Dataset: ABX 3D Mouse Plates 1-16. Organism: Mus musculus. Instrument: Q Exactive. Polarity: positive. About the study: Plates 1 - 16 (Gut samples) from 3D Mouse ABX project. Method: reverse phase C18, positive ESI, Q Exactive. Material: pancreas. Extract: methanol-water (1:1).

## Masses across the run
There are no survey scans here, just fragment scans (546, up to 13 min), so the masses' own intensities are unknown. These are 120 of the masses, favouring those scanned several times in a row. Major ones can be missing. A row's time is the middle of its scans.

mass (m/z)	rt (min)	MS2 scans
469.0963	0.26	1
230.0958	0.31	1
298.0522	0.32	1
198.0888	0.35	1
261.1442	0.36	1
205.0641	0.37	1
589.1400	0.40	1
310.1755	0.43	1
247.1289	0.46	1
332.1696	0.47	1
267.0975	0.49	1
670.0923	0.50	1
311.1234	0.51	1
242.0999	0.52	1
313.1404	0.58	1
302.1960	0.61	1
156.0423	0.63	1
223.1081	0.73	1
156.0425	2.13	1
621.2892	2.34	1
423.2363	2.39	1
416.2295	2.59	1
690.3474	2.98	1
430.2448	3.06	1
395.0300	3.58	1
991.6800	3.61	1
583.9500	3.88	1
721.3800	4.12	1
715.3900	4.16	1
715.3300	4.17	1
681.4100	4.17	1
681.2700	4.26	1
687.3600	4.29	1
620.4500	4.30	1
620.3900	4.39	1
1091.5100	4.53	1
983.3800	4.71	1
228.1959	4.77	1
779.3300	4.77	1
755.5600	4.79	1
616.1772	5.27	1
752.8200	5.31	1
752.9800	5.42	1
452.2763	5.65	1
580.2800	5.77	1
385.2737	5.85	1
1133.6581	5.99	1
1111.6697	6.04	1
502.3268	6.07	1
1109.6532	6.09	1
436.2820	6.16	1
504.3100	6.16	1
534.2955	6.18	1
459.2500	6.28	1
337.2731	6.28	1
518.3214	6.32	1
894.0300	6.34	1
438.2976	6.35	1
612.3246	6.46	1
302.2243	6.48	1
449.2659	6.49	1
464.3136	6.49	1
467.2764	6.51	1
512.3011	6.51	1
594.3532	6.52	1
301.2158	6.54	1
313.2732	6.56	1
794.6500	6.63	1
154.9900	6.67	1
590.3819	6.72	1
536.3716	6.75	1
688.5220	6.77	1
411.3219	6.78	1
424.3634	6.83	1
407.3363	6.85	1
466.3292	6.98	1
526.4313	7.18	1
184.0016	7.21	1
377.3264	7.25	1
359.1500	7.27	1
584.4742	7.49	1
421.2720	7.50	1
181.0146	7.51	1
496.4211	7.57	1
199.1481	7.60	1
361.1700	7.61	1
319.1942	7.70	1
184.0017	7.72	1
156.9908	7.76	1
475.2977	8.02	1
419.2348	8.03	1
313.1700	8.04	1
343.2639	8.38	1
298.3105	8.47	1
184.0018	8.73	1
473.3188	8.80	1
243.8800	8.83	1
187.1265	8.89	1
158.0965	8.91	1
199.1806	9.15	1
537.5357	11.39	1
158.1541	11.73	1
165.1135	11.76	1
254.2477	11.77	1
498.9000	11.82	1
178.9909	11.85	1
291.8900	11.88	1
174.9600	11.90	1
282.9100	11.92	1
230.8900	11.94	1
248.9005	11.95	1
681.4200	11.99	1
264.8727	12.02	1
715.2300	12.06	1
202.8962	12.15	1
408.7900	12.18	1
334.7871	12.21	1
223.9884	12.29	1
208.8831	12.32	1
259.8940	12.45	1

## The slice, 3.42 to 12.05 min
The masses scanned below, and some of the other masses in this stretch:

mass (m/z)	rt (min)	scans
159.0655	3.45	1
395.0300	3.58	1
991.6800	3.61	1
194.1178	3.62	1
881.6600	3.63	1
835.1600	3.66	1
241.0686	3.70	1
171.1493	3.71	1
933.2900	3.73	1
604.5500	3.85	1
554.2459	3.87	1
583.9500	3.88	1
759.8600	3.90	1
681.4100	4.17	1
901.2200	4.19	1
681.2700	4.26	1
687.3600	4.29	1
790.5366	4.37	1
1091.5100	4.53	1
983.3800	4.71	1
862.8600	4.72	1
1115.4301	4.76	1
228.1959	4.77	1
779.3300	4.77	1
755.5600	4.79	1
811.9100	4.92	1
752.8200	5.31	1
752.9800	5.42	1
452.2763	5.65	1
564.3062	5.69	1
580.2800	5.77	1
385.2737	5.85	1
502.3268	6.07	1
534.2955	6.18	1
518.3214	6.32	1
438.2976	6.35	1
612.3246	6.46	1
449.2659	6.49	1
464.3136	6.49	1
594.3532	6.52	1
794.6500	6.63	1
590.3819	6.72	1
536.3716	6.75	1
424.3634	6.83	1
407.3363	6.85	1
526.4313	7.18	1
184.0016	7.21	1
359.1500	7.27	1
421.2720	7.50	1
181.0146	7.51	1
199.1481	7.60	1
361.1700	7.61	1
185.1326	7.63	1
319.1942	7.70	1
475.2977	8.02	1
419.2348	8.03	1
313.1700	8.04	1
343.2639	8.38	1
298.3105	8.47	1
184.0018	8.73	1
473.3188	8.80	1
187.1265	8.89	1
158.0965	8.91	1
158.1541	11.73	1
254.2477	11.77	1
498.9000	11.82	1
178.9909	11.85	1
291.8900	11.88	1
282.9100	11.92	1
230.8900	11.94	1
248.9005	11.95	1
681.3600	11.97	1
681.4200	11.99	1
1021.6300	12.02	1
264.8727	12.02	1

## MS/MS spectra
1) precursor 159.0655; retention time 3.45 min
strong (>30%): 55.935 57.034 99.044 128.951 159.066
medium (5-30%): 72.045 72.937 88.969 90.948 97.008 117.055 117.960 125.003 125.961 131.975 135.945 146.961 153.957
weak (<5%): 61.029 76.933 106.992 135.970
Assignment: Tentative composition C7H11O4+. Confidence 0.74.
Annotated peaks:
  57.034 C3H5O+
  61.029 C2H5O2+
  99.044 C5H7O2+
  117.055 C5H9O3+
  159.066 precursor
Structure candidates, most likely first:
  Glyceryl diacetate, CC(=O)OCC(CO)OC(C)=O as [M+H-H2O]+ (0.28)
  (3-acetyloxy-2-hydroxypropyl) acetate, CC(=O)OCC(O)COC(C)=O as [M+H-H2O]+ (0.06)
  2-acetyloxyprop-1-enyl acetate, CC(=O)OC=C(C)OC(C)=O as [M+H]+ (0.03)
  something else (0.63)

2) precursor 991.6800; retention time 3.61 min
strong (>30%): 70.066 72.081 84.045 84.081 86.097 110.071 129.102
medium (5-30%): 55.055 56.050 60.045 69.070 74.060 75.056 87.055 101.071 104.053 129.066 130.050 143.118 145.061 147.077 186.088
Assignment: By mass alone: 147.077 C5H11N2O3+, 145.061 C5H9N2O3+, 143.118 C7H15N2O+, 130.050 C5H8NO3+, 129.102 C6H13N2O+, 129.066 C5H9N2O2+, 110.071 C5H8N3+, 101.071 C4H9N2O+, 87.055 C3H7N2O+, 86.097 C5H12N+, 84.081 C5H10N+, 84.045 C4H6NO+, 75.056 C2H7N2O+, 74.060 C3H8NO+, 72.081 C4H10N+, 70.066 C4H8N+, 69.070 C5H9+, 60.045 C2H6NO+, 56.050 C3H6N+, 55.055 C4H7+. Formula: undetermined. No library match.

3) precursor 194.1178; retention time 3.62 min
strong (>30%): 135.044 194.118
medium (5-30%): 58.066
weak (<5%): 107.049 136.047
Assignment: [M]+ of C11H16NO2; best candidate, uncertain: (4-carboxyphenyl)methyl-trimethylazanium, C[N+](C)(C)Cc1ccc(C(=O)O)cc1. Confidence 0.58.
Annotated peaks:
  58.066 C3H8N+
  107.049 C7H7O+
  135.044 C8H7O2+
  194.118 precursor
Structure candidates for C11H16NO2 [M]+, most likely first:
  (4-carboxyphenyl)methyl-trimethylazanium, C[N+](C)(C)Cc1ccc(C(=O)O)cc1 (0.58)
  (3-carboxyphenyl)methyl-trimethylazanium, C[N+](C)(C)Cc1cccc(C(=O)O)c1 (0.06)
  something else (0.36)

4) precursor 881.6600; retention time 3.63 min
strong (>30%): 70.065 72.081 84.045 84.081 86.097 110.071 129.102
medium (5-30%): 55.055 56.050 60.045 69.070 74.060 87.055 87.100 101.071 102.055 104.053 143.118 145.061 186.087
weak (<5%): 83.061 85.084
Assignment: By mass alone: 145.061 C5H9N2O3+, 143.118 C7H15N2O+, 129.102 C6H13N2O+, 110.071 C5H8N3+, 102.055 C4H8NO2+, 101.071 C4H9N2O+, 87.055 C3H7N2O+, 86.097 C5H12N+, 84.081 C5H10N+, 84.045 C4H6NO+, 74.060 C3H8NO+, 72.081 C4H10N+, 70.065 C4H8N+, 69.070 C5H9+, 60.045 C2H6NO+, 56.050 C3H6N+, 55.055 C4H7+. Formula: undetermined. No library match.

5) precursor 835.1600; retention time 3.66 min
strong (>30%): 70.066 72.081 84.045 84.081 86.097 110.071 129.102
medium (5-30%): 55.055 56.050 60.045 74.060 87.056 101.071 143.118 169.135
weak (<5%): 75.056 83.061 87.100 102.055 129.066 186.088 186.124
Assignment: By mass alone: 143.118 C7H15N2O+, 129.102 C6H13N2O+, 110.071 C5H8N3+, 101.071 C4H9N2O+, 87.056 C3H7N2O+, 86.097 C5H12N+, 84.081 C5H10N+, 84.045 C4H6NO+, 74.060 C3H8NO+, 72.081 C4H10N+, 70.066 C4H8N+, 60.045 C2H6NO+, 56.050 C3H6N+, 55.055 C4H7+. Formula: undetermined. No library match.

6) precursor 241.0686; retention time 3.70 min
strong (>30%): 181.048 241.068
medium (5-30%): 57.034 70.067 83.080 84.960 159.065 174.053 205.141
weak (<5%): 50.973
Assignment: Likely triacetin, CC(=O)OCC(COC(C)=O)OC(C)=O (C9H14O6, [M+Na]+). Confidence 0.76. Likely class: Glycerolipids.
Annotated peaks:
  57.034 C3H5O+
  159.065 C7H11O4+
  181.048 C7H10NaO4+
  241.068 precursor
Structure candidates for C9H14O6 [M+Na]+, most likely first:
  triacetin, CC(=O)OCC(COC(C)=O)OC(C)=O (0.76)
  something else (0.24)

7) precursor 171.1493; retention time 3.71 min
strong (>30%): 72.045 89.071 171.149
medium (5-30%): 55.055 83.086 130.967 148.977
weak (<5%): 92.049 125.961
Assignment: C9H19N2O+; most likely C9H18N2O as [M+H]+. No structure assigned. Confidence 0.90.
Annotated peaks:
  55.055 C4H7+
  72.045 C3H6NO+
  83.086 C6H11+
  89.071 C3H9N2O+
  171.149 precursor
Structure candidates for C9H18N2O [M+H]+, most likely first:
  3-Cyclohexyl-1,1-dimethylurea, CN(C)C(=O)NC1CCCCC1 (0.28)
  something else (0.72)

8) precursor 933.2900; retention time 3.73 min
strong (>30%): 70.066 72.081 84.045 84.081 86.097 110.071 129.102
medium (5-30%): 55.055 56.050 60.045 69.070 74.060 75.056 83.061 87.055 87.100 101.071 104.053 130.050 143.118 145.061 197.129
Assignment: By mass alone: 145.061 C5H9N2O3+, 143.118 C7H15N2O+, 130.050 C5H8NO3+, 129.102 C6H13N2O+, 110.071 C5H8N3+, 101.071 C4H9N2O+, 87.055 C3H7N2O+, 86.097 C5H12N+, 84.081 C5H10N+, 84.045 C4H6NO+, 83.061 C4H7N2+, 75.056 C2H7N2O+, 74.060 C3H8NO+, 72.081 C4H10N+, 70.066 C4H8N+, 69.070 C5H9+, 60.045 C2H6NO+, 56.050 C3H6N+, 55.055 C4H7+. Formula: undetermined. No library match.

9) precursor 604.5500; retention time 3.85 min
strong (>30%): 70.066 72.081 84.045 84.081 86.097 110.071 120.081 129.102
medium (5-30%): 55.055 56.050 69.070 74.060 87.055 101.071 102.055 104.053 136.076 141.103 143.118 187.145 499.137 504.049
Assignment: By mass alone: 143.118 C7H15N2O+, 141.103 C7H13N2O+, 136.076 C8H10NO+, 129.102 C6H13N2O+, 120.081 C8H10N+, 110.071 C5H8N3+, 102.055 C4H8NO2+, 101.071 C4H9N2O+, 87.055 C3H7N2O+, 86.097 C5H12N+, 84.081 C5H10N+, 84.045 C4H6NO+, 74.060 C3H8NO+, 72.081 C4H10N+, 70.066 C4H8N+, 69.070 C5H9+, 56.050 C3H6N+, 55.055 C4H7+. Tentative formulas, best first: C35H74NO6+, score 0.38. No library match.

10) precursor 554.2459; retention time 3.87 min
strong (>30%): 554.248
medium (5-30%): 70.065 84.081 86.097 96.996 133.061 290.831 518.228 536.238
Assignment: By mass alone: 86.097 C5H12N+, 84.081 C5H10N+, 70.065 C4H8N+. Tentative formulas, best first: C27H37N3NaO8+, score 0.15. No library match.

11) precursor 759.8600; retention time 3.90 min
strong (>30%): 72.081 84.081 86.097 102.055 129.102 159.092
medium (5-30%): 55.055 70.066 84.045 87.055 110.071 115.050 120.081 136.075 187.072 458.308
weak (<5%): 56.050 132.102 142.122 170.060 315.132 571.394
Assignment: By mass alone: 159.092 C10H11N2+, 129.102 C6H13N2O+, 120.081 C8H10N+, 115.050 C4H7N2O2+, 110.071 C5H8N3+, 102.055 C4H8NO2+, 87.055 C3H7N2O+, 86.097 C5H12N+, 84.081 C5H10N+, 84.045 C4H6NO+, 72.081 C4H10N+, 70.066 C4H8N+, 55.055 C4H7+. Formula: undetermined. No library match.

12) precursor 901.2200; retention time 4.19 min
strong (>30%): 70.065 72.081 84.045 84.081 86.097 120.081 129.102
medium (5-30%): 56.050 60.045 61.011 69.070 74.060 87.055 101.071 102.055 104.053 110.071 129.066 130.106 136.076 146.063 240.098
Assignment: By mass alone: 136.076 C8H10NO+, 129.102 C6H13N2O+, 129.066 C5H9N2O2+, 120.081 C8H10N+, 110.071 C5H8N3+, 102.055 C4H8NO2+, 101.071 C4H9N2O+, 87.055 C3H7N2O+, 86.097 C5H12N+, 84.081 C5H10N+, 84.045 C4H6NO+, 74.060 C3H8NO+, 72.081 C4H10N+, 70.065 C4H8N+, 69.070 C5H9+, 60.045 C2H6NO+, 56.050 C3H6N+. Formula: undetermined. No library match.

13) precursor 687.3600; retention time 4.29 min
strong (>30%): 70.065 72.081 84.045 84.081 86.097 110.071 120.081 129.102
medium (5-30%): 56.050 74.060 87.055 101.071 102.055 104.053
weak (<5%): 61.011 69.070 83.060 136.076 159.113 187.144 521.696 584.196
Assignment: By mass alone: 129.102 C6H13N2O+, 120.081 C8H10N+, 110.071 C5H8N3+, 102.055 C4H8NO2+, 101.071 C4H9N2O+, 87.055 C3H7N2O+, 86.097 C5H12N+, 84.081 C5H10N+, 84.045 C4H6NO+, 74.060 C3H8NO+, 72.081 C4H10N+, 70.065 C4H8N+, 56.050 C3H6N+. Tentative formulas, best first: C35H51N4O10+, score 0.15. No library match.

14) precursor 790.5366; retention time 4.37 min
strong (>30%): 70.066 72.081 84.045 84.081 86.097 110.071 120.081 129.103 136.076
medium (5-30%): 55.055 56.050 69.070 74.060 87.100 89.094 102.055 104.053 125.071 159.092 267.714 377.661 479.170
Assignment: By mass alone: 159.092 C10H11N2+, 136.076 C8H10NO+, 129.103 C6H13N2O+, 125.071 C6H9N2O+, 120.081 C8H10N+, 110.071 C5H8N3+, 102.055 C4H8NO2+, 86.097 C5H12N+, 84.081 C5H10N+, 84.045 C4H6NO+, 74.060 C3H8NO+, 72.081 C4H10N+, 70.066 C4H8N+, 69.070 C5H9+, 56.050 C3H6N+, 55.055 C4H7+. Formula: undetermined. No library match.

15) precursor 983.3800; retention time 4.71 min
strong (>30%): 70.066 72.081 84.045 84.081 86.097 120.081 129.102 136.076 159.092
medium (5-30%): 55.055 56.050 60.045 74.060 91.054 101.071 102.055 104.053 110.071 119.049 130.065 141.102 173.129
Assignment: By mass alone: 173.129 C8H17N2O2+, 159.092 C10H11N2+, 141.102 C7H13N2O+, 136.076 C8H10NO+, 130.065 C9H8N+, 129.102 C6H13N2O+, 120.081 C8H10N+, 110.071 C5H8N3+, 102.055 C4H8NO2+, 101.071 C4H9N2O+, 91.054 C7H7+, 86.097 C5H12N+, 84.081 C5H10N+, 84.045 C4H6NO+, 74.060 C3H8NO+, 72.081 C4H10N+, 70.066 C4H8N+, 60.045 C2H6NO+, 56.050 C3H6N+, 55.055 C4H7+. Formula: undetermined. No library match.

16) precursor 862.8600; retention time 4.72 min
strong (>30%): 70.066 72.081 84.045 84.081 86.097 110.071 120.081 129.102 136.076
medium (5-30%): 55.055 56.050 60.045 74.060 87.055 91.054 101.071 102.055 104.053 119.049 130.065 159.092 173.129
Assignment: By mass alone: 173.129 C8H17N2O2+, 159.092 C10H11N2+, 136.076 C8H10NO+, 130.065 C9H8N+, 129.102 C6H13N2O+, 120.081 C8H10N+, 110.071 C5H8N3+, 102.055 C4H8NO2+, 101.071 C4H9N2O+, 91.054 C7H7+, 87.055 C3H7N2O+, 86.097 C5H12N+, 84.081 C5H10N+, 84.045 C4H6NO+, 74.060 C3H8NO+, 72.081 C4H10N+, 70.066 C4H8N+, 60.045 C2H6NO+, 56.050 C3H6N+, 55.055 C4H7+. Formula: undetermined. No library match.

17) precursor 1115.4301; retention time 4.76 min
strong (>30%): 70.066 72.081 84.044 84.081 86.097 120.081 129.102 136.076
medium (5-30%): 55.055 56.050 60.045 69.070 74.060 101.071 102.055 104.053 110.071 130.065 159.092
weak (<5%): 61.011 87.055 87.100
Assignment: By mass alone: 159.092 C10H11N2+, 136.076 C8H10NO+, 130.065 C9H8N+, 129.102 C6H13N2O+, 120.081 C8H10N+, 110.071 C5H8N3+, 102.055 C4H8NO2+, 101.071 C4H9N2O+, 86.097 C5H12N+, 84.081 C5H10N+, 84.044 C4H6NO+, 74.060 C3H8NO+, 72.081 C4H10N+, 70.066 C4H8N+, 69.070 C5H9+, 60.045 C2H6NO+, 56.050 C3H6N+, 55.055 C4H7+. Formula: undetermined. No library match.

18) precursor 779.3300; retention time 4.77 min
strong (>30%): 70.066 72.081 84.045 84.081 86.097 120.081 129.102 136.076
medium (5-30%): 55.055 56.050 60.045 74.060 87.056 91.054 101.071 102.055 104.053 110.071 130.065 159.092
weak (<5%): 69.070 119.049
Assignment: By mass alone: 159.092 C10H11N2+, 136.076 C8H10NO+, 130.065 C9H8N+, 129.102 C6H13N2O+, 120.081 C8H10N+, 110.071 C5H8N3+, 102.055 C4H8NO2+, 101.071 C4H9N2O+, 91.054 C7H7+, 87.056 C3H7N2O+, 86.097 C5H12N+, 84.081 C5H10N+, 84.045 C4H6NO+, 74.060 C3H8NO+, 72.081 C4H10N+, 70.066 C4H8N+, 60.045 C2H6NO+, 56.050 C3H6N+, 55.055 C4H7+. Formula: undetermined. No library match.

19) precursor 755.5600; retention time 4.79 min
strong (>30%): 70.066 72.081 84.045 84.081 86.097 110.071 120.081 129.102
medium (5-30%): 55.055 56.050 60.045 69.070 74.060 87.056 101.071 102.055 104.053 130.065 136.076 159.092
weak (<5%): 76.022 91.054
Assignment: By mass alone: 159.092 C10H11N2+, 136.076 C8H10NO+, 130.065 C9H8N+, 129.102 C6H13N2O+, 120.081 C8H10N+, 110.071 C5H8N3+, 102.055 C4H8NO2+, 101.071 C4H9N2O+, 87.056 C3H7N2O+, 86.097 C5H12N+, 84.081 C5H10N+, 84.045 C4H6NO+, 74.060 C3H8NO+, 72.081 C4H10N+, 70.066 C4H8N+, 69.070 C5H9+, 60.045 C2H6NO+, 56.050 C3H6N+, 55.055 C4H7+. Formula: undetermined. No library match.

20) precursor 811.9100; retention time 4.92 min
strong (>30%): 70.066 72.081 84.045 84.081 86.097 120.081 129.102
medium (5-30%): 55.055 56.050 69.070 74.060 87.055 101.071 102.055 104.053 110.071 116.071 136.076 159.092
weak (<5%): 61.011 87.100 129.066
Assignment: By mass alone: 159.092 C10H11N2+, 136.076 C8H10NO+, 129.102 C6H13N2O+, 120.081 C8H10N+, 116.071 C5H10NO2+, 110.071 C5H8N3+, 102.055 C4H8NO2+, 101.071 C4H9N2O+, 87.055 C3H7N2O+, 86.097 C5H12N+, 84.081 C5H10N+, 84.045 C4H6NO+, 74.060 C3H8NO+, 72.081 C4H10N+, 70.066 C4H8N+, 69.070 C5H9+, 56.050 C3H6N+, 55.055 C4H7+. Formula: undetermined. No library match.

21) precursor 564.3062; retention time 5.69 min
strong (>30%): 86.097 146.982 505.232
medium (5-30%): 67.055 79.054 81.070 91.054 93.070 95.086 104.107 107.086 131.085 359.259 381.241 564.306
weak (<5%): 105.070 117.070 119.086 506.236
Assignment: Probably LPC 20:5, C28H48NO7P, as [M+Na]+. Confidence 0.81.
Annotated peaks:
  67.055 C5H7+
  79.054 C6H7+
  81.070 C6H9+
  86.097 C5H12N+
  91.054 C7H7+
  93.070 C7H9+
  95.086 C7H11+
  104.107 C5H14NO+
  107.086 C8H11+
  119.086 C9H11+
  131.085 C10H11+
  146.982 C2H5NaO4P+
  359.259 C23H35O3+
  505.232 C25H39NaO7P+
  564.306 precursor

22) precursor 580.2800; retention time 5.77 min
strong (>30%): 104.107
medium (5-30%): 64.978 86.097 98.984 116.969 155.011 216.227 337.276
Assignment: Elutes with scan 21, and together they fit one molecule, C28H48NO7P, as [M+Na]+ there and [M+K]+ here. A weak lead: LPC 20:5, C28H48NO7P, [M+K]+. Confidence 0.56.
Annotated peaks:
  86.097 C5H12N+
  104.107 C5H14NO+

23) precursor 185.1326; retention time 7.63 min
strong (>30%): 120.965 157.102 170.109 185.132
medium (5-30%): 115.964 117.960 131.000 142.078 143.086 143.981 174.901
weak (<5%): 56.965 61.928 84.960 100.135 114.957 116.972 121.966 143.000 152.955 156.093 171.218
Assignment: Tentative composition C14H17+.

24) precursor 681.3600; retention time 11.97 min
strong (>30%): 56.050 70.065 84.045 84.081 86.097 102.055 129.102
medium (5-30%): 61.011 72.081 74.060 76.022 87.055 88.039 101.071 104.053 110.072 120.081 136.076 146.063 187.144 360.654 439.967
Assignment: By mass alone: 136.076 C8H10NO+, 129.102 C6H13N2O+, 120.081 C8H10N+, 110.072 C5H8N3+, 102.055 C4H8NO2+, 101.071 C4H9N2O+, 88.039 C3H6NO2+, 87.055 C3H7N2O+, 86.097 C5H12N+, 84.081 C5H10N+, 84.045 C4H6NO+, 74.060 C3H8NO+, 72.081 C4H10N+, 70.065 C4H8N+, 56.050 C3H6N+. Formula: undetermined. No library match.

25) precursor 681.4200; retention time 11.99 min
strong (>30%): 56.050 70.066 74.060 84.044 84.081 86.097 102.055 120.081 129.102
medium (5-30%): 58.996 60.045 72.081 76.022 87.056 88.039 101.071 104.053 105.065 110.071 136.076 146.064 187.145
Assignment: By mass alone: 136.076 C8H10NO+, 129.102 C6H13N2O+, 120.081 C8H10N+, 110.071 C5H8N3+, 102.055 C4H8NO2+, 101.071 C4H9N2O+, 88.039 C3H6NO2+, 87.056 C3H7N2O+, 86.097 C5H12N+, 84.081 C5H10N+, 84.044 C4H6NO+, 74.060 C3H8NO+, 72.081 C4H10N+, 70.066 C4H8N+, 60.045 C2H6NO+, 56.050 C3H6N+. Formula: undetermined. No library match.

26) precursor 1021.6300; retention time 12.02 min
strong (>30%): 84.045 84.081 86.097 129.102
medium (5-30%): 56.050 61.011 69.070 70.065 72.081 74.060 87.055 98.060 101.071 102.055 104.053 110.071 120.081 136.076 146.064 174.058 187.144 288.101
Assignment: By mass alone: 136.076 C8H10NO+, 129.102 C6H13N2O+, 120.081 C8H10N+, 110.071 C5H8N3+, 102.055 C4H8NO2+, 101.071 C4H9N2O+, 98.060 C5H8NO+, 87.055 C3H7N2O+, 86.097 C5H12N+, 84.081 C5H10N+, 84.045 C4H6NO+, 74.060 C3H8NO+, 72.081 C4H10N+, 70.065 C4H8N+, 69.070 C5H9+, 56.050 C3H6N+. Formula: undetermined. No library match.

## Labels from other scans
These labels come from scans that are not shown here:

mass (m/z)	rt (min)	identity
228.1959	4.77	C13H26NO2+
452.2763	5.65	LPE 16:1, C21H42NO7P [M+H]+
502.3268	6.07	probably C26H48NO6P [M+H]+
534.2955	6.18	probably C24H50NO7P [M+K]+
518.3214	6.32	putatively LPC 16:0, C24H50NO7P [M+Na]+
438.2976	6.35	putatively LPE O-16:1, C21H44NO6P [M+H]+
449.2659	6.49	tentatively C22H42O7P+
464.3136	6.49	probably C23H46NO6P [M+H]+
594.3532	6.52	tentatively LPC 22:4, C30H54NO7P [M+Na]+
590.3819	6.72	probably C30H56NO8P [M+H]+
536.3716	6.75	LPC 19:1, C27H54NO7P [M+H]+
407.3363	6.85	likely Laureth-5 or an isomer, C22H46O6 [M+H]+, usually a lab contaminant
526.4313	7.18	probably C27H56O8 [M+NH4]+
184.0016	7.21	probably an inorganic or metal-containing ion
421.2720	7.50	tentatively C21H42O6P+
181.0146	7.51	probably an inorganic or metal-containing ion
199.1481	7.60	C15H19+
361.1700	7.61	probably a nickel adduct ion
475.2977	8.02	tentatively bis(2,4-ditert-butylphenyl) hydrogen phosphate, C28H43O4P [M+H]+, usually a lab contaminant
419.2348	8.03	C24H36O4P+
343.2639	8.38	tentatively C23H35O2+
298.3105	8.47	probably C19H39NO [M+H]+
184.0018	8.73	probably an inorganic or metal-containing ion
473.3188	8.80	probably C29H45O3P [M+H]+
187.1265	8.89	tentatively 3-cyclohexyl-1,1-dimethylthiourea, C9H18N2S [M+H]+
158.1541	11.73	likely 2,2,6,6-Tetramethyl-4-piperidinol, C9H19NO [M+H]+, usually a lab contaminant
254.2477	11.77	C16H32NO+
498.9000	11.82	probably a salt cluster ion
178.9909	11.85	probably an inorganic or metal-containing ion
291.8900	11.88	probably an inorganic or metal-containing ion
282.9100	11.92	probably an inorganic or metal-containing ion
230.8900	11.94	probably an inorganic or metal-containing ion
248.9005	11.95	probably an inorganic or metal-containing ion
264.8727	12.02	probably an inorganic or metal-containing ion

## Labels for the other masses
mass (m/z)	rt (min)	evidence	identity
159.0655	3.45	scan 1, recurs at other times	tentatively C7H11O4+ (perhaps background, or a peak's tail)
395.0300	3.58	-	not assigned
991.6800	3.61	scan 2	not assigned
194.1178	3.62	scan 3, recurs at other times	tentatively (4-carboxyphenyl)methyl-trimethylazanium, C11H16NO2 [M]+, usually a lab contaminant (perhaps background, or a peak's tail)
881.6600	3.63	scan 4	not assigned
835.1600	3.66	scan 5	not assigned
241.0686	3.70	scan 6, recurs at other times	likely triacetin, C9H14O6 [M+Na]+ (perhaps background, or a peak's tail)
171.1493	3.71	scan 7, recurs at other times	probably C9H18N2O [M+H]+ (perhaps background, or a peak's tail)
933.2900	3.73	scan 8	not assigned
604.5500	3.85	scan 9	not assigned
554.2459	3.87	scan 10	not assigned
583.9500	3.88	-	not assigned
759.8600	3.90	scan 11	not assigned
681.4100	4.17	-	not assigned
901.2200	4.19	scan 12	not assigned
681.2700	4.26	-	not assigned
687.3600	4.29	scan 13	not assigned
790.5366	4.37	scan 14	not assigned
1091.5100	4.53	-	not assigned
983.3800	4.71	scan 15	not assigned
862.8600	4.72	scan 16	not assigned
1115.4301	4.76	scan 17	not assigned
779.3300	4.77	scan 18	not assigned
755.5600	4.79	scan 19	not assigned
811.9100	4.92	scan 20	not assigned
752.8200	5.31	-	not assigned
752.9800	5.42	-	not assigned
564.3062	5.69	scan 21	likely LPC 20:5, C28H48NO7P [M+Na]+
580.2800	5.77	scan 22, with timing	probably [M+K]+ of the molecule that gives 564.3062 (likely LPC 20:5)
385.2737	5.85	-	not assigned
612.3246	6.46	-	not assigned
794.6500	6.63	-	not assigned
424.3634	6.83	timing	probably [M+NH4]+ of the molecule that gives 407.3363 (likely Laureth-5 or an isomer), usually a lab contaminant
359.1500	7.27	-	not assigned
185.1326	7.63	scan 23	tentatively C14H17+
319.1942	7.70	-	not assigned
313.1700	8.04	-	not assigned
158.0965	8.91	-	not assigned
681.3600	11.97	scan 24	not assigned
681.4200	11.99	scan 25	not assigned
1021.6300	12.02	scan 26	not assigned

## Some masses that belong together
- At 5.69 min, 2 masses probably come from one molecule, likely LPC 20:5 (C28H48NO7P): 564.3062 [M+Na]+ and 580.2800 [M+K]+.
- At 6.85 min, 2 masses probably come from one molecule, likely Laureth-5 or an isomer (C22H46O6), usually a lab contaminant: 407.3363 [M+H]+ and 424.3634 [M+NH4]+.